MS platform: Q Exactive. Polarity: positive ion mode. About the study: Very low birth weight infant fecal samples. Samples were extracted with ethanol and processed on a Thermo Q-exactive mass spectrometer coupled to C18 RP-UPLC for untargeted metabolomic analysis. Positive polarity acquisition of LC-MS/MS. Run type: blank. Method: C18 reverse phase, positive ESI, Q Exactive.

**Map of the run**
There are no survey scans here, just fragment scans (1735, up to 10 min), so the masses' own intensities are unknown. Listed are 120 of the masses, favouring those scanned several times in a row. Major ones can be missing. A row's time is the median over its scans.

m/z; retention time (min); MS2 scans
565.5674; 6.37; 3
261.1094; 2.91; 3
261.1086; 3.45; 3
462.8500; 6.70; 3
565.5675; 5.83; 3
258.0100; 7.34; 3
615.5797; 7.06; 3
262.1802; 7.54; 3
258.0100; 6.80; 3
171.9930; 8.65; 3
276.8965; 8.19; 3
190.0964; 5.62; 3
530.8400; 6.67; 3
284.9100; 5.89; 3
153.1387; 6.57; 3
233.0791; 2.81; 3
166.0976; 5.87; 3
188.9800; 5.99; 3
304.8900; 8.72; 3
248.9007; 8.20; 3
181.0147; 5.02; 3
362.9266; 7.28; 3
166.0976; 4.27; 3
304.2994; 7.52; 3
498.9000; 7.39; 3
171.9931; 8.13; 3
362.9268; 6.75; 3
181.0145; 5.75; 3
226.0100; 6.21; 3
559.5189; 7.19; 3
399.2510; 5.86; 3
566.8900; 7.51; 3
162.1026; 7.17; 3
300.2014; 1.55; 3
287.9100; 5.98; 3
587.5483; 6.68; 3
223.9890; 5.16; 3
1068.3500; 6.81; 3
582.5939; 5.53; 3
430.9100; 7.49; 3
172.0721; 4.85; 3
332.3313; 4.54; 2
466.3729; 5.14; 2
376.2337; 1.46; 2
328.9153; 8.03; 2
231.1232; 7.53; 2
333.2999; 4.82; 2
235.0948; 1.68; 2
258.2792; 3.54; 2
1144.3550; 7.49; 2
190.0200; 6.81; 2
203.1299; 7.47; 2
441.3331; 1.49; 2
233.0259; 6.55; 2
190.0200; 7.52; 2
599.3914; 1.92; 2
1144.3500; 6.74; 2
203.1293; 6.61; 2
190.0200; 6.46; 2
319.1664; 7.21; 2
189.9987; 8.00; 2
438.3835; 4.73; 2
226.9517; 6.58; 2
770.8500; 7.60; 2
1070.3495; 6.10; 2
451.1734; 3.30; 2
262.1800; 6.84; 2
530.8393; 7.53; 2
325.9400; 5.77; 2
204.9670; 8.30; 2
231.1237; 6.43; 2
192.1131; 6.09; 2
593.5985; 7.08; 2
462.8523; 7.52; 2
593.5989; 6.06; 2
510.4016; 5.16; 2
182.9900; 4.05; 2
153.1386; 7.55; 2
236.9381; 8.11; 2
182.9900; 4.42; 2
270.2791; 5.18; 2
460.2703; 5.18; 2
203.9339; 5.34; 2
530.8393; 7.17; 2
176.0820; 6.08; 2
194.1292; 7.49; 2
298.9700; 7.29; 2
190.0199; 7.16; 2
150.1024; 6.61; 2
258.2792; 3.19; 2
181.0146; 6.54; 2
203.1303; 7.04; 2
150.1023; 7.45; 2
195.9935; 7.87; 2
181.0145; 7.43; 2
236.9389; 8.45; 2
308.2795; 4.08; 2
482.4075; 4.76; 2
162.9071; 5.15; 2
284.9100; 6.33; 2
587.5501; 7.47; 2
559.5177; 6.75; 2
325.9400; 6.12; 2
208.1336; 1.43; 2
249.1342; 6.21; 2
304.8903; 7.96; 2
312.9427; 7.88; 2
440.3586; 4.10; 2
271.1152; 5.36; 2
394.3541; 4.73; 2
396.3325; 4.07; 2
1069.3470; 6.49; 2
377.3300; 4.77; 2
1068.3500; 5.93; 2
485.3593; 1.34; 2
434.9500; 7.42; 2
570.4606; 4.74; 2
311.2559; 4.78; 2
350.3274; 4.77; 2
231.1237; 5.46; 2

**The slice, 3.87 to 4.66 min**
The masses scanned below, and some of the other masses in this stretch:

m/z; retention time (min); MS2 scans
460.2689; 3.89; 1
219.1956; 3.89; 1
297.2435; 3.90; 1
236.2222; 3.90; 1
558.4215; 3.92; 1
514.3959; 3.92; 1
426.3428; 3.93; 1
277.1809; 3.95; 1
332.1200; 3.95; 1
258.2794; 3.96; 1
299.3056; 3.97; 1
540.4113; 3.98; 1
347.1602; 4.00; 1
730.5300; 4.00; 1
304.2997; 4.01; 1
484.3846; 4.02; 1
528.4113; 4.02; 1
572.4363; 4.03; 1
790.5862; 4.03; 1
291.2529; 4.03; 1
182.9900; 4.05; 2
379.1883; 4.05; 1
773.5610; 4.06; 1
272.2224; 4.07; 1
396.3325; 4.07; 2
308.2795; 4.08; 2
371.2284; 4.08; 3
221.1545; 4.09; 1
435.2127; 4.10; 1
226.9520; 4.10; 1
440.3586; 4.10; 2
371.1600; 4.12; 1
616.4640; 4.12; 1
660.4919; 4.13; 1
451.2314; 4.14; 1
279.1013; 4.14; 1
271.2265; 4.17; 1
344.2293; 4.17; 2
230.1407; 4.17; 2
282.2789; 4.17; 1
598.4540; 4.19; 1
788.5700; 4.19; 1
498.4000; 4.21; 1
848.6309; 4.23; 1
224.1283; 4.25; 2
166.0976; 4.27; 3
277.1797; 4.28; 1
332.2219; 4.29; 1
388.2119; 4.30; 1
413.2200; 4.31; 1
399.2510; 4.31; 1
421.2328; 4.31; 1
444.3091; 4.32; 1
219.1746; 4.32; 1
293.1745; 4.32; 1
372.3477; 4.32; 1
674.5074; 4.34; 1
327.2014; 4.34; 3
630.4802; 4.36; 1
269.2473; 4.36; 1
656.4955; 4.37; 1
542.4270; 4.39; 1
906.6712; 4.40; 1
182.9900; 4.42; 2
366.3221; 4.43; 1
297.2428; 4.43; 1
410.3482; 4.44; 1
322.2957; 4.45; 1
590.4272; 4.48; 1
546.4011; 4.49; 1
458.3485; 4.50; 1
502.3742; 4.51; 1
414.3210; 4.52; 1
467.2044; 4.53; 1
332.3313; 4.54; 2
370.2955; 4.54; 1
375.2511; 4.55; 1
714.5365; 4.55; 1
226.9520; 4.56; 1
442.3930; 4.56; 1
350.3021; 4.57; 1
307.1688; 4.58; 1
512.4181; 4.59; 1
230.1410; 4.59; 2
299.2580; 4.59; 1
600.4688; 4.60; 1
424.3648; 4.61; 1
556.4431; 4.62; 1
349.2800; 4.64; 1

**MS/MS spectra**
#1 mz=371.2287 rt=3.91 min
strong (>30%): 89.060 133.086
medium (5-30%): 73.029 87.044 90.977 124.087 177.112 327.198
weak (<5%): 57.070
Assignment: Tentatively Octaethylene glycol, OCCOCCOCCOCCOCCOCCOCCOCCO (C16H34O9, [M+H]+).
Candidates for C16H34O9 [M+H]+, with the chance of each:
- Octaethylene glycol, OCCOCCOCCOCCOCCOCCOCCOCCO, p=0.65
- not listed, p=0.35
Peaks:
- 57.070 = C4H9+
- 73.029 = C3H5O2+
- 87.044 = C4H7O2+
- 89.060 = C4H9O2+
- 133.086 = C6H13O3+
- 177.112 = C8H17O4+

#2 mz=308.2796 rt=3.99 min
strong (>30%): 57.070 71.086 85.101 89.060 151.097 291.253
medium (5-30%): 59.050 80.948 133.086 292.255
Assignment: Ion C16H38NO4+, likely [M+NH4]+ of C16H34O4; structure open. Likely class: Organooxygen compounds.
Candidates for C16H34O4 [M+NH4]+, with the chance of each:
- 2-[2-(2-decoxyethoxy)ethoxy]ethanol, CCCCCCCCCCOCCOCCOCCO, p=0.49
- 2-[2-[2-(8-methylnonoxy)ethoxy]ethoxy]ethanol, CC(C)CCCCCCCOCCOCCOCCO, p=0.14
- 2-[2-[2-(3-methylnonoxy)ethoxy]ethoxy]ethanol, CCCCCCC(C)CCOCCOCCOCCO, p=0.06
- 2-[2-[2-(7-methylnonoxy)ethoxy]ethoxy]ethanol, CCC(C)CCCCCCOCCOCCOCCO, p=0.04
- not listed, p=0.27
Peaks:
- 57.070 = C4H9+
- 59.050 = C3H7O+
- 71.086 = C5H11+
- 85.101 = C6H13+
- 151.097 = C6H15O4+
- 291.253 = C16H35O4+ (NH3 lost)

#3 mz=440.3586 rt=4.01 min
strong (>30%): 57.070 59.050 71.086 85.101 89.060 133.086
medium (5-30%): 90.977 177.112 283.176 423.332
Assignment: Ion C22H50NO7+, likely [M+NH4]+ of C22H46O7; structure open. Likely class: Organooxygen compounds.
Candidates for C22H46O7 [M+NH4]+, with the chance of each:
- CCCCCCCCCCOCCOCCOCCOCCOCCOCCO, p=0.44
- CC(C)CCCCCCCOCCOCCOCCOCCOCCOCCO, p=0.07
- not listed, p=0.49
Peaks:
- 57.070 = C4H9+
- 59.050 = C3H7O+
- 71.086 = C5H11+
- 85.101 = C6H13+
- 89.060 = C4H9O2+
- 133.086 = C6H13O3+
- 177.112 = C8H17O4+
- 283.176 = C12H27O7+
- 423.332 = C22H47O7+ (NH3 lost)

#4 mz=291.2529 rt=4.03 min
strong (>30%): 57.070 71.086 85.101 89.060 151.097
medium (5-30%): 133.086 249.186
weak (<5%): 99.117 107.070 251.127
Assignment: Elutes with scan 2, and together they fit one molecule, C16H34O4, as [M+NH4]+ there and [M+H]+ here. Tentatively 2-[2-(2-decoxyethoxy)ethoxy]ethanol, CCCCCCCCCCOCCOCCOCCO or a related isomer (C16H34O4, [M+H]+). Likely class: Organooxygen compounds.
Peaks:
- 57.070 = C4H9+
- 71.086 = C5H11+
- 85.101 = C6H13+
- 99.117 = C7H15+
- 107.070 = C4H11O3+
- 151.097 = C6H15O4+

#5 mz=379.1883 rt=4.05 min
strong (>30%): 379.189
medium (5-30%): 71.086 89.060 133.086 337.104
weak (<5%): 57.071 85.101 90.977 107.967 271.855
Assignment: Ion formula probably C22H28NaO4+.
Peaks:
- 57.071 = C4H9+
- 71.086 = C5H11+
- 85.101 = C6H13+
- 379.189 = precursor

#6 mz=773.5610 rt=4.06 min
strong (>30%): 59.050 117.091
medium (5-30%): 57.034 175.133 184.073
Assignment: [M+H]+ of C39H80O14, probably CC(O)COC(C)COC(C)COC(C)COC(C)COC(C)COC(C)COC(C)COC(C)COC(C)COC(C)COC(C)COC(C)CO.
Candidates for C39H80O14 [M+H]+, with the chance of each:
- CC(O)COC(C)COC(C)COC(C)COC(C)COC(C)COC(C)COC(C)COC(C)COC(C)COC(C)COC(C)COC(C)CO, p=0.75
- not listed, p=0.25
Peaks:
- 57.034 = C3H5O+
- 59.050 = C3H7O+
- 117.091 = C6H13O2+
- 175.133 = C9H19O3+

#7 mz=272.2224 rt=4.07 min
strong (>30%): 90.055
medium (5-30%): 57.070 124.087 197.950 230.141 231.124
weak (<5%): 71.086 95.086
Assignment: Ion C15H30NO3+, likely [M+H]+ of C15H29NO3; structure open. Likely class: Carboxylic acids and derivatives.
Candidates for C15H29NO3 [M+H]+, with the chance of each:
- 2-(dodecanoylamino)propanoic acid, CCCCCCCCCCCC(=O)NC(C)C(=O)O, p=0.07
- N-Dodecanoyl-N-methylglycine, CCCCCCCCCCCC(=O)N(C)CC(=O)O, p=0.06
- not listed, p=0.87
Peaks:
- 57.070 = C4H9+
- 71.086 = C5H11+
- 90.055 = C3H8NO2+
- 95.086 = C7H11+

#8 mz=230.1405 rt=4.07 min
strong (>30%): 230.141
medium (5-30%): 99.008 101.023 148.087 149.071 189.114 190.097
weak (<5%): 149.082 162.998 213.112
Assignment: Ion formula probably C12H16N5+. This scan alone may not settle the call.

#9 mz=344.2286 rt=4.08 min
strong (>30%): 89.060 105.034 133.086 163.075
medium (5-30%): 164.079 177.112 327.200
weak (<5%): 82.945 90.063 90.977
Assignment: [M+NH4]+ of C14H30O8, probably heptaethylene glycol, OCCOCCOCCOCCOCCOCCOCCO.
Candidates for C14H30O8 [M+NH4]+, with the chance of each:
- heptaethylene glycol, OCCOCCOCCOCCOCCOCCOCCO, p=0.89
- not listed, p=0.11
Peaks:
- 89.060 = C4H9O2+ from *CCOCCO
- 105.034 = C7H5O+
- 133.086 = C6H13O3+ from *CCOCCOCCO
- 163.075 = C10H11O2+
- 177.112 = C8H17O4+ from *CCOCCOCCOCCO
- 327.200 = C14H31O8+ (NH3 lost)

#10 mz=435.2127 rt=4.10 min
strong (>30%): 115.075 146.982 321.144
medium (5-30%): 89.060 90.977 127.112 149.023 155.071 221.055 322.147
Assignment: Ion C18H37NaO8P+, likely [M+Na]+ of C18H37O8P; structure open. Likely class: Organic phosphoric acids and derivatives.
Candidates for C18H37O8P [M+Na]+, with the chance of each:
- bis(2-butoxyethyl) 2-(4-oxobutoxy)ethyl phosphate, CCCCOCCOP(=O)(OCCOCCCC)OCCOCCCC=O, p=0.11
- CCCCOCCOP(=O)(OCCOCCCC)OCCOC(=O)CCC (in silico), p=0.08
- CCCCOCCOP(=O)(OCCOCCCC)OCCOC(=O)C(C)C (in silico), p=0.03
- not listed, p=0.78
Peaks:
- 89.060 = C4H9O2+
- 115.075 = C6H11O2+
- 127.112 = C8H15O+
- 146.982 = C2H5NaO4P+
- 149.023 = C8H5O3+
- 155.071 = C8H11O3+
- 221.055 = C6H15NaO5P+
- 321.144 = C12H27NaO6P+

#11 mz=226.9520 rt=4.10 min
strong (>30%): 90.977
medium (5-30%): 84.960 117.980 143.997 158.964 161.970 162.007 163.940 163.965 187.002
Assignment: Likely salt cluster ion.

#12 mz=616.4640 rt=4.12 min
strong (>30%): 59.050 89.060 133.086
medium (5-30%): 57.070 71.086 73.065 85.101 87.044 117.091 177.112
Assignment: Ion C30H66NO11+, likely [M+NH4]+ of C30H62O11; structure open. Likely class: Organooxygen compounds.
Candidates for C30H62O11 [M+NH4]+, with the chance of each:
- CCCCCCCCCCOCCOCCOCCOCCOCCOCCOCCOCCOCCOCCO, p=0.46
- not listed, p=0.54
Peaks:
- 57.070 = C4H9+
- 59.050 = C3H7O+
- 71.086 = C5H11+
- 73.065 = C4H9O+
- 85.101 = C6H13+
- 87.044 = C4H7O2+
- 89.060 = C4H9O2+
- 117.091 = C6H13O2+
- 133.086 = C6H13O3+
- 177.112 = C8H17O4+

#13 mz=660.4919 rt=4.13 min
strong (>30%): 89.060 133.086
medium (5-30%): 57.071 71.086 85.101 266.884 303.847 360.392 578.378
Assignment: Tentatively CCCCCCCCCCOCCOCCOCCOCCOCCOCCOCCOCCOCCOCCOCCO or a related isomer (C32H66O12, [M+NH4]+).
Peaks:
- 57.071 = C4H9+
- 71.086 = C5H11+
- 85.101 = C6H13+
- 89.060 = C4H9O2+
- 133.086 = C6H13O3+

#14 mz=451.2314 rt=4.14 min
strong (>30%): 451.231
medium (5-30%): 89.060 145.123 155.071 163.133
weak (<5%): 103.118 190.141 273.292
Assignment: Tentatively CC1(C)COC(=O)CCCCC(=O)OCC(C)(C)COC(=O)CCCCC(=O)OC1 (C22H36O8, [M+Na]+). Another ion of the same compound would help confirm this.
Peaks:
- 89.060 = C4H9O2+
- 145.123 = C8H17O2+
- 155.071 = C8H11O3+
- 163.133 = C8H19O3+
- 451.231 = precursor

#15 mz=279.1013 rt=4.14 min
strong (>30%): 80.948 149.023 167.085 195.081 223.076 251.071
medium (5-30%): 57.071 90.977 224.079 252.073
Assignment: The ion is C18H15O3+.
Peaks:
- 149.023 = C8H5O3+
- 167.085 = C13H11+
- 195.081 = C14H11O+ (C4H4O2 lost)
- 223.076 = C15H11O2+ (C3H4O lost)
- 251.071 = C16H11O3+ (C2H4 lost)

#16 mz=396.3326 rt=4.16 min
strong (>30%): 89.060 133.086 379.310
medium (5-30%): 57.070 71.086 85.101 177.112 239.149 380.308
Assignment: Tentatively 2-[2-[2-[2-(2-decoxyethoxy)ethoxy]ethoxy]ethoxy]ethanol, CCCCCCCCCCOCCOCCOCCOCCOCCO or a related isomer (C20H42O6, [M+NH4]+). Likely class: Organooxygen compounds.
Peaks:
- 57.070 = C4H9+
- 71.086 = C5H11+
- 85.101 = C6H13+
- 89.060 = C4H9O2+
- 133.086 = C6H13O3+
- 177.112 = C8H17O4+
- 239.149 = C10H23O6+

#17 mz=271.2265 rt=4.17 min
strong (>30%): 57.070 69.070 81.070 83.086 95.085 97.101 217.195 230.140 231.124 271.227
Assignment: The ion is C16H31O3+.
Peaks:
- 57.070 = C4H9+
- 69.070 = C5H9+
- 81.070 = C6H9+
- 83.086 = C6H11+
- 95.085 = C7H11+
- 97.101 = C7H13+
- 217.195 = C16H25+ (3 H2O lost)
- 271.227 = precursor

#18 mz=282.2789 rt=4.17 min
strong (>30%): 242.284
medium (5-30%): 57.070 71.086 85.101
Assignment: Ion C18H36NO+, likely [M+H]+ of C18H35NO; structure open. This scan alone may not settle the call.
Peaks:
- 57.070 = C4H9+
- 71.086 = C5H11+
- 85.101 = C6H13+

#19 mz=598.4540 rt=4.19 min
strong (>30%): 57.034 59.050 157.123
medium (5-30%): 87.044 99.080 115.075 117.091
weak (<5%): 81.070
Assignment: Ion C30H64NO10+, likely [M+NH4]+ of C30H60O10; structure open. Likely class: Organooxygen compounds.
Candidates for C30H60O10 [M+NH4]+, with the chance of each:
- C=CCOCC(C)OCC(C)OCC(C)OCC(C)OCC(C)OCC(C)OCC(C)OCC(C)OCC(C)O (in silico), p=0.18
- C=CCOC(C)COC(C)COC(C)COC(C)COC(C)COC(C)COC(C)COC(C)COC(C)CO (in silico), p=0.05
- not listed, p=0.77
Peaks:
- 57.034 = C3H5O+
- 59.050 = C3H7O+
- 81.070 = C6H9+
- 87.044 = C4H7O2+
- 99.080 = C6H11O+
- 115.075 = C6H11O2+
- 117.091 = C6H13O2+
- 157.123 = C9H17O2+

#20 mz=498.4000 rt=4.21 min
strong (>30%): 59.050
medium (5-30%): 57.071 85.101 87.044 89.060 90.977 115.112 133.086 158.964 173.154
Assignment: Ion C25H56NO8+, likely [M+NH4]+ of C25H52O8; structure open. Likely class: Organooxygen compounds.
Peaks:
- 57.071 = C4H9+
- 59.050 = C3H7O+
- 85.101 = C6H13+
- 87.044 = C4H7O2+
- 89.060 = C4H9O2+
- 115.112 = C7H15O+
- 133.086 = C6H13O3+
- 173.154 = C10H21O2+

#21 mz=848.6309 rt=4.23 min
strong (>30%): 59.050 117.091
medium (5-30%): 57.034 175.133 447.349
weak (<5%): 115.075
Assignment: [M+NH4]+ of C42H86O15, probably CC(O)COC(C)COC(C)COC(C)COC(C)COC(C)COC(C)COC(C)COC(C)COC(C)COC(C)COC(C)COC(C)COC(C)CO. Likely class: Organooxygen compounds.
Candidates for C42H86O15 [M+NH4]+, with the chance of each:
- CC(O)COC(C)COC(C)COC(C)COC(C)COC(C)COC(C)COC(C)COC(C)COC(C)COC(C)COC(C)COC(C)COC(C)CO, p=0.77
- not listed, p=0.23
Peaks:
- 57.034 = C3H5O+
- 59.050 = C3H7O+
- 115.075 = C6H11O2+
- 117.091 = C6H13O2+
- 175.133 = C9H19O3+

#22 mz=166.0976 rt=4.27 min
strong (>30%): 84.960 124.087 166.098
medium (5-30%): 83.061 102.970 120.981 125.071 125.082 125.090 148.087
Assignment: Ion formula probably C8H12N3O+.
Candidates for C8H11N3O [M+H]+, with the chance of each:
- N-(4,6-dimethylpyrimidin-2-yl)acetamide, CC(=O)Nc1nc(C)cc(C)n1, p=0.04
- 1-(4,6-dimethyl-1,3,5-triazin-2-yl)propan-2-one, CC(=O)Cc1nc(C)nc(C)n1, p=0.03
- N-(2,6-dimethylpyrimidin-4-yl)acetamide, CC(=O)Nc1cc(C)nc(C)n1 (in silico), p=0.03
- not listed, p=0.90
Peaks:
- 83.061 = C4H7N2+ (C4H5NO lost)
- 124.087 = C6H10N3+ (C2H2O lost)
- 125.071 = C6H9N2O+ (C2H3N lost)
- 148.087 = C8H10N3+ (H2O lost)
- 166.098 = precursor

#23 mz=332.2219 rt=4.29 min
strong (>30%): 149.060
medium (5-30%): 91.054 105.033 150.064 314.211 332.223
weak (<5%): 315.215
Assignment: The ion is C20H30NO3+.
Peaks:
- 91.054 = C7H7+
- 105.033 = C7H5O+
- 149.060 = C9H9O2+
- 314.211 = C20H28NO2+ (H2O lost)
- 332.223 = precursor

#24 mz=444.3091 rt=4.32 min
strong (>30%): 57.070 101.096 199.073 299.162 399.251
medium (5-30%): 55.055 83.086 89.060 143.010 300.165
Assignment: Ion C20H47NO7P+, likely [M+NH4]+ of C20H43O7P; structure open. Likely class: Organic phosphoric acids and derivatives.
Peaks:
- 55.055 = C4H7+
- 57.070 = C4H9+
- 83.086 = C6H11+
- 89.060 = C4H9O2+
- 101.096 = C6H13O+
- 143.010 = C2H8O5P+
- 199.073 = C6H16O5P+
- 299.162 = C12H28O6P+
- 399.251 = C18H40O7P+ (C2H7N lost)

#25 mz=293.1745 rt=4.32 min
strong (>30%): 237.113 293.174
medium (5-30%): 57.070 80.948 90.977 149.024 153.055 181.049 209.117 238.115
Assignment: Ion C17H25O4+, likely [M+H]+ of C17H24O4; structure open. This scan alone may not settle the call.
Peaks:
- 57.070 = C4H9+
- 149.024 = C8H5O3+
- 153.055 = C8H9O3+
- 181.049 = C9H9O4+
- 209.117 = C12H17O3+ (C5H8O lost)
- 237.113 = C13H17O4+ (C4H8 lost)
- 293.174 = precursor

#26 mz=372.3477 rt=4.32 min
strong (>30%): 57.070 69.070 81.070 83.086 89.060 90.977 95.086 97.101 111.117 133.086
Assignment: The ion is C22H46NO3+.
Peaks:
- 57.070 = C4H9+
- 69.070 = C5H9+
- 81.070 = C6H9+
- 83.086 = C6H11+
- 95.086 = C7H11+
- 97.101 = C7H13+
- 111.117 = C8H15+

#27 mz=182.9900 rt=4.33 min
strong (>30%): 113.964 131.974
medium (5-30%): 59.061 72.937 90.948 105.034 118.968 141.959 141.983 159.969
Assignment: Likely inorganic or metal-containing ion.

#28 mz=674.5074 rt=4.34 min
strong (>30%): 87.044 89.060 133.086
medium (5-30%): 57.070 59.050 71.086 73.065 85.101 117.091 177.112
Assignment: Tentatively CCCCCCCCCCCOCCOCCOCCOCCOCCOCCOCCOCCOCCOCCOCCO or a related isomer (C33H68O12, [M+NH4]+). Likely class: Organooxygen compounds.
Peaks:
- 57.070 = C4H9+
- 59.050 = C3H7O+
- 71.086 = C5H11+
- 73.065 = C4H9O+
- 85.101 = C6H13+
- 87.044 = C4H7O2+
- 89.060 = C4H9O2+
- 117.091 = C6H13O2+
- 133.086 = C6H13O3+
- 177.112 = C8H17O4+

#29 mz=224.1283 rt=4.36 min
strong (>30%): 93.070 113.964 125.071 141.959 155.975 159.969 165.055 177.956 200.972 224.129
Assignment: Ion formula probably C12H18NO3+. This scan alone may not settle the call. Much of the strong signal is not assigned to this ion.

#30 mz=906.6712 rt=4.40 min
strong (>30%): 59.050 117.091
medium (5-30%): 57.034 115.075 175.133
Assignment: [M+NH4]+ of C45H92O16, probably CC(O)COC(C)COC(C)COC(C)COC(C)COC(C)COC(C)COC(C)COC(C)COC(C)COC(C)COC(C)COC(C)COC(C)COC(C)CO. Likely class: Organooxygen compounds.
Candidates for C45H92O16 [M+NH4]+, with the chance of each:
- CC(O)COC(C)COC(C)COC(C)COC(C)COC(C)COC(C)COC(C)COC(C)COC(C)COC(C)COC(C)COC(C)COC(C)COC(C)CO, p=0.78
- not listed, p=0.22
Peaks:
- 57.034 = C3H5O+
- 59.050 = C3H7O+
- 115.075 = C6H11O2+
- 117.091 = C6H13O2+
- 175.133 = C9H19O3+

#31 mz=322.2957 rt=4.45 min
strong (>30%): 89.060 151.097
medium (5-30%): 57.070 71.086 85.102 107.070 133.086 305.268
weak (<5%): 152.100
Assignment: [M+NH4]+ of C17H36O4; probably 2-[2-(2-undecoxyethoxy)ethoxy]ethanol, CCCCCCCCCCCOCCOCCOCCO or a near isomer. Likely class: Organooxygen compounds.
Peaks:
- 57.070 = C4H9+
- 71.086 = C5H11+
- 85.102 = C6H13+
- 107.070 = C4H11O3+
- 151.097 = C6H15O4+
- 305.268 = C17H37O4+ (NH3 lost)

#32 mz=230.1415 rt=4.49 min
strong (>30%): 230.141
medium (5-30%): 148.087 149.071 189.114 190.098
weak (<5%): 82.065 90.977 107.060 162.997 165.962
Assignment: Ion formula probably C12H16N5+.

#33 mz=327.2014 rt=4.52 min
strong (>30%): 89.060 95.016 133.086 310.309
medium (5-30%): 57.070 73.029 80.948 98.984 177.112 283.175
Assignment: Tentatively heptaethylene glycol, OCCOCCOCCOCCOCCOCCOCCO or a related isomer (C14H30O8, [M+H]+).
Candidates for C14H30O8 [M+H]+, with the chance of each:
- heptaethylene glycol, OCCOCCOCCOCCOCCOCCOCCO, p=0.49
- not listed, p=0.51
Peaks:
- 57.070 = C4H9+
- 73.029 = C3H5O2+
- 89.060 = C4H9O2+
- 133.086 = C6H13O3+
- 177.112 = C8H17O4+
- 283.175 = C12H27O7+ (C2H4O lost)

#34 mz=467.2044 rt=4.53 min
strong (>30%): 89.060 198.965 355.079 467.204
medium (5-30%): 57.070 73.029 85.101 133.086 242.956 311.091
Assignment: Small ions: 89.060 C4H9O2+, 85.101 C6H13+, 73.029 C3H5O2+, 57.070 C4H9+. No formula scored well. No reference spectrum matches.

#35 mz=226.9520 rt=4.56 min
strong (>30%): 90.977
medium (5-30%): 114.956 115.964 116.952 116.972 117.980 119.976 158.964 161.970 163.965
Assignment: Likely salt cluster ion.

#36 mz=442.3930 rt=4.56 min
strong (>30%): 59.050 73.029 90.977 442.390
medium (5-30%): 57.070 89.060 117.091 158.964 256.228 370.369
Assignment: Small ions: 117.091 C6H13O2+, 89.060 C4H9O2+, 73.029 C3H5O2+, 59.050 C3H7O+, 57.070 C4H9+. No formula scored well. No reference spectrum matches.

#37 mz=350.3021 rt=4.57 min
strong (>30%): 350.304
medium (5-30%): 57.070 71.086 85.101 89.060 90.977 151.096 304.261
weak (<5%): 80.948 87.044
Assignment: Ion formula probably C20H41NNaO2+.
Candidates for C20H41NO2 [M+Na]+, with the chance of each:
- NAE 18:0, CCCCCCCCCCCCCCCCCC(=O)NCCO, p=0.18
- not listed, p=0.82
Peaks:
- 57.070 = C4H9+
- 71.086 = C5H11+
- 85.101 = C6H13+
- 87.044 = C4H7O2+
- 304.261 = C18H35NNaO+ (C2H6O lost)
- 350.304 = precursor

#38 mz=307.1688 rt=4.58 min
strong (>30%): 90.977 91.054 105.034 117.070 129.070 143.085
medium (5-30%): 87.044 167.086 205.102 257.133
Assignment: Ion C21H23O2+, likely [M+H]+ of C21H22O2; structure open.
Peaks:
- 87.044 = C4H7O2+
- 91.054 = C7H7+
- 105.034 = C7H5O+
- 117.070 = C9H9+
- 129.070 = C10H9+
- 143.085 = C11H11+
- 167.086 = C13H11+
- 205.102 = C16H13+
- 257.133 = C20H17+

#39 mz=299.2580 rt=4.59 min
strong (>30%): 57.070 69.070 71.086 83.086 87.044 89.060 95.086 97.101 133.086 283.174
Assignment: Ion C18H35O3+, likely [M+H]+ of C18H34O3; structure open.
Candidates for C18H34O3 [M+H]+, with the chance of each:
- FA 18:1+1O, CCCCCCCCC1OC1CCCCCCCC(=O)O, p=0.06
- 10-Oxooctadecanoic acid, CCCCCCCCC(=O)CCCCCCCCC(=O)O, p=0.04
- not listed, p=0.90
Peaks:
- 57.070 = C4H9+
- 69.070 = C5H9+
- 71.086 = C5H11+
- 83.086 = C6H11+
- 87.044 = C4H7O2+
- 95.086 = C7H11+
- 97.101 = C7H13+

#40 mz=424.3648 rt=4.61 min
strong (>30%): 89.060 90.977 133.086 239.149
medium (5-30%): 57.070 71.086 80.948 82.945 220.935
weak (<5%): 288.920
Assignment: [M+NH4]+ of C22H46O6; probably Laureth-5, CCCCCCCCCCCCOCCOCCOCCOCCOCCO or a near isomer. Likely class: Organooxygen compounds.
Candidates for C22H46O6 [M+NH4]+, with the chance of each:
- Laureth-5, CCCCCCCCCCCCOCCOCCOCCOCCOCCO, p=0.47
- CCCCCCCCCCC(C)OCCOCCOCCOCCOCCO, p=0.17
- CCCCCCCCCC(CC)OCCOCCOCCOCCOCCO, p=0.09
- CCCCCCCC(CCCC)OCCOCCOCCOCCOCCO, p=0.04
- not listed, p=0.23
Peaks:
- 57.070 = C4H9+
- 71.086 = C5H11+
- 239.149 = C10H23O6+

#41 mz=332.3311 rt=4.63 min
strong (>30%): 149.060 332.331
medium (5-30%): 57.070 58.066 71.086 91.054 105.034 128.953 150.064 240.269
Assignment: The ion is C23H42N+. Much of the strong signal is not assigned to this ion.

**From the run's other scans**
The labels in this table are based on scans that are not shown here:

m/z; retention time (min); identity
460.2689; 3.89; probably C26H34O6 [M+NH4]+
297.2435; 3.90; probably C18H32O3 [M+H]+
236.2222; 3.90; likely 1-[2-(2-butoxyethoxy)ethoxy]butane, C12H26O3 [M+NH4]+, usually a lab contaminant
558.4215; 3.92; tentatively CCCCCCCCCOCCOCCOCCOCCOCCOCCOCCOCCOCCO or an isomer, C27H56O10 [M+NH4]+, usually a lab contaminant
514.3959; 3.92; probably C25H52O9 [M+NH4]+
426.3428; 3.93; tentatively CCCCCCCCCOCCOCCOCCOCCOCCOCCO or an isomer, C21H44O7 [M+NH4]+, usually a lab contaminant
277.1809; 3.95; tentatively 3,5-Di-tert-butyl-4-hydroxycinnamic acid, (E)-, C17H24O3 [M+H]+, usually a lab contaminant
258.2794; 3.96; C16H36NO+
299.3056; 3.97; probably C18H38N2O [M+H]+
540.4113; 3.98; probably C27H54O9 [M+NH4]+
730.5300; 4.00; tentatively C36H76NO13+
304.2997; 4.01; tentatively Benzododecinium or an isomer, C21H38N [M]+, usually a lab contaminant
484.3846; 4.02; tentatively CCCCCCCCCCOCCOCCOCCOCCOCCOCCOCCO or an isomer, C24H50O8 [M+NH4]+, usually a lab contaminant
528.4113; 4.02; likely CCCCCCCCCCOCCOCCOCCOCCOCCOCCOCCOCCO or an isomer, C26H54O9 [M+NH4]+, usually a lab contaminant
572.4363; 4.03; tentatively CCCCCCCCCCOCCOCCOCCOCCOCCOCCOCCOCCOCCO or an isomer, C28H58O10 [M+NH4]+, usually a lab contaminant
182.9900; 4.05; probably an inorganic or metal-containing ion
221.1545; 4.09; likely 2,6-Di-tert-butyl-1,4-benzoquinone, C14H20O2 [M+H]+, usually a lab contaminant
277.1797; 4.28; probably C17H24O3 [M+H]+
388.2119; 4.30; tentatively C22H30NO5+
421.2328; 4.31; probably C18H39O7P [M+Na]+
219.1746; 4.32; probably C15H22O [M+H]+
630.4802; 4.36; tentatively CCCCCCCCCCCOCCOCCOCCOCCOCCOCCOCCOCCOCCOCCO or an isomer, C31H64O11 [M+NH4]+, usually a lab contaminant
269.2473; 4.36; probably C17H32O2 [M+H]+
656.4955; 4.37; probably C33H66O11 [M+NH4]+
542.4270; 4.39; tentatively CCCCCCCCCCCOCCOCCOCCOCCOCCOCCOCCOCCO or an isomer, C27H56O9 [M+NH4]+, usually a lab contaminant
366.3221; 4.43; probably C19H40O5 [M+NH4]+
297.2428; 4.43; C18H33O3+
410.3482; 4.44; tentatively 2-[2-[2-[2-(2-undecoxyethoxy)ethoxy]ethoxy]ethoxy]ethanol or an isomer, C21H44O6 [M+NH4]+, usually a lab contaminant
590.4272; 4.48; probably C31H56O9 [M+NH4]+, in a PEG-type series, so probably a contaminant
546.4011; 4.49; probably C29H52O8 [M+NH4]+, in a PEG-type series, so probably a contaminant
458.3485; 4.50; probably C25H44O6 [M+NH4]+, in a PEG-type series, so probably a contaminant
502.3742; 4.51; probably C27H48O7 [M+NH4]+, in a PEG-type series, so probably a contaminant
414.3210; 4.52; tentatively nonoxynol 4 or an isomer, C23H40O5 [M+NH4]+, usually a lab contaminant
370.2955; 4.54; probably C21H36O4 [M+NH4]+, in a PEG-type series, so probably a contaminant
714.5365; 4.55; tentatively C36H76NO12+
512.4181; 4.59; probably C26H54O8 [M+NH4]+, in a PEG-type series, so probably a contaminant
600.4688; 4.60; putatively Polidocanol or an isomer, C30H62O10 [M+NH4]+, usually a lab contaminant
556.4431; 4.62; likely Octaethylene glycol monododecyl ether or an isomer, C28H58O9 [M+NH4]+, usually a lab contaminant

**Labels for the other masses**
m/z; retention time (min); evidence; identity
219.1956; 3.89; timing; probably [M+H]+ of the molecule that gives 236.2222 (likely 1-[2-(2-butoxyethoxy)ethoxy]butane), usually a lab contaminant
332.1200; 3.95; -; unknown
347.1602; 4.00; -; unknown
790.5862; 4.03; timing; probably [M+NH4]+ of the molecule that gives 773.5610 (C39H80O14), usually a lab contaminant
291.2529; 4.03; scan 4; tentatively 2-[2-(2-decoxyethoxy)ethoxy]ethanol or an isomer, C16H34O4 [M+H]+, usually a lab contaminant
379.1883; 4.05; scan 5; tentatively C22H28NaO4+
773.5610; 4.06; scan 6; likely CC(O)COC(C)COC(C)COC(C)COC(C)COC(C)COC(C)COC(C)COC(C)COC(C)COC(C)COC(C)COC(C)CO, C39H80O14 [M+H]+, usually a lab contaminant
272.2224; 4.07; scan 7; probably C15H29NO3 [M+H]+
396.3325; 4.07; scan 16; tentatively 2-[2-[2-[2-(2-decoxyethoxy)ethoxy]ethoxy]ethoxy]ethanol or an isomer, C20H42O6 [M+NH4]+, usually a lab contaminant
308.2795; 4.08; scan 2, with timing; probably [M+NH4]+ of the molecule that gives 291.2529 (tentatively 2-[2-(2-decoxyethoxy)ethoxy]ethanol or an isomer), usually a lab contaminant
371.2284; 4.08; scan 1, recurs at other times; tentatively Octaethylene glycol, C16H34O9 [M+H]+, usually a lab contaminant (perhaps background, or a peak's tail)
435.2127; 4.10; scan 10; probably C18H37O8P [M+Na]+
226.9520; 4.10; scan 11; probably a salt cluster ion
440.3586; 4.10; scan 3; probably C22H46O7 [M+NH4]+, in a PEG-type series, so probably a contaminant
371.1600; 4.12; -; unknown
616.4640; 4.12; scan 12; probably C30H62O11 [M+NH4]+, in a PEG-type series, so probably a contaminant
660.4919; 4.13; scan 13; tentatively CCCCCCCCCCOCCOCCOCCOCCOCCOCCOCCOCCOCCOCCOCCO or an isomer, C32H66O12 [M+NH4]+, usually a lab contaminant
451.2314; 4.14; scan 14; tentatively CC1(C)COC(=O)CCCCC(=O)OCC(C)(C)COC(=O)CCCCC(=O)OC1, C22H36O8 [M+Na]+, usually a lab contaminant
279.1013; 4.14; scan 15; C18H15O3+
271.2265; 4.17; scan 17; C16H31O3+
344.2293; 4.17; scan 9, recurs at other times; likely heptaethylene glycol, C14H30O8 [M+NH4]+, usually a lab contaminant (perhaps background, or a peak's tail)
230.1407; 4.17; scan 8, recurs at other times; tentatively C12H16N5+ (perhaps background, or a peak's tail)
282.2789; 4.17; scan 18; probably C18H35NO [M+H]+
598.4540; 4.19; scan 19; probably C30H60O10 [M+NH4]+
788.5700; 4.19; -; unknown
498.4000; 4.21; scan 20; probably C25H52O8 [M+NH4]+, in a PEG-type series, so probably a contaminant
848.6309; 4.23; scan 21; likely CC(O)COC(C)COC(C)COC(C)COC(C)COC(C)COC(C)COC(C)COC(C)COC(C)COC(C)COC(C)COC(C)COC(C)CO, C42H86O15 [M+NH4]+, usually a lab contaminant
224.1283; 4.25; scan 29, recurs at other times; tentatively C12H18NO3+ (the spectrum may be mixed) (perhaps background, or a peak's tail)
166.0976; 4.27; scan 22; tentatively C8H12N3O+
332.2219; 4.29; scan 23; C20H30NO3+
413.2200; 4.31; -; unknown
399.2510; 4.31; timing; probably [M+H]+ of the molecule that gives 421.2328 (C18H39O7P)
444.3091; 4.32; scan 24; probably C20H43O7P [M+NH4]+
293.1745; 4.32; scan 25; probably C17H24O4 [M+H]+
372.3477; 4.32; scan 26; C22H46NO3+
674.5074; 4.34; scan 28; tentatively CCCCCCCCCCCOCCOCCOCCOCCOCCOCCOCCOCCOCCOCCOCCO or an isomer, C33H68O12 [M+NH4]+, usually a lab contaminant
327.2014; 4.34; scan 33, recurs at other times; tentatively heptaethylene glycol or an isomer, C14H30O8 [M+H]+, usually a lab contaminant (perhaps background, or a peak's tail)
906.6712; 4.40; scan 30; likely CC(O)COC(C)COC(C)COC(C)COC(C)COC(C)COC(C)COC(C)COC(C)COC(C)COC(C)COC(C)COC(C)COC(C)COC(C)CO, C45H92O16 [M+NH4]+, usually a lab contaminant
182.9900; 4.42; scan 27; probably an inorganic or metal-containing ion
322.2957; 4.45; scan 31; likely 2-[2-(2-undecoxyethoxy)ethoxy]ethanol or an isomer, C17H36O4 [M+NH4]+, usually a lab contaminant
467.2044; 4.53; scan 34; unknown
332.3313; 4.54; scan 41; probably C23H42N+ (the spectrum may be mixed)
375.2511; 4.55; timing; probably [M+Na]+ of the molecule that gives 370.2955 (C21H36O4), in a PEG-type series, so probably a contaminant
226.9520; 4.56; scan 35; probably a salt cluster ion
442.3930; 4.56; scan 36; unknown
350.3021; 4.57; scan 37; tentatively C20H41NNaO2+
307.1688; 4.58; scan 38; probably C21H22O2 [M+H]+
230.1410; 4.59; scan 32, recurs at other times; tentatively C12H16N5+ (perhaps background, or a peak's tail)
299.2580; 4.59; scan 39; probably C18H34O3 [M+H]+
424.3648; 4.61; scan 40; likely Laureth-5 or an isomer, C22H46O6 [M+NH4]+, usually a lab contaminant
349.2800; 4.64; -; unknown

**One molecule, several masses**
- At 3.90 min, 2 masses probably come from one molecule, likely 1-[2-(2-butoxyethoxy)ethoxy]butane (C12H26O3), usually a lab contaminant: 236.2222 [M+NH4]+ and 219.1956 [M+H]+.
- At 4.03 min, 2 masses probably come from one molecule, tentatively 2-[2-(2-decoxyethoxy)ethoxy]ethanol or an isomer (C16H34O4), usually a lab contaminant: 291.2529 [M+H]+ and 308.2795 [M+NH4]+.
- At 4.06 min, 2 masses probably come from one molecule, likely CC(O)COC(C)COC(C)COC(C)COC(C)COC(C)COC(C)COC(C)COC(C)COC(C)COC(C)COC(C)COC(C)CO (C39H80O14), usually a lab contaminant: 773.5610 [M+H]+ and 790.5862 [M+NH4]+.
- At 4.31 min, 2 masses probably come from one molecule, C18H39O7P: 421.2328 [M+Na]+ and 399.2510 [M+H]+.
- At 4.54 min, 2 masses probably come from one molecule, C21H36O4, in a PEG-type series, so probably a contaminant: 370.2955 [M+NH4]+ and 375.2511 [M+Na]+.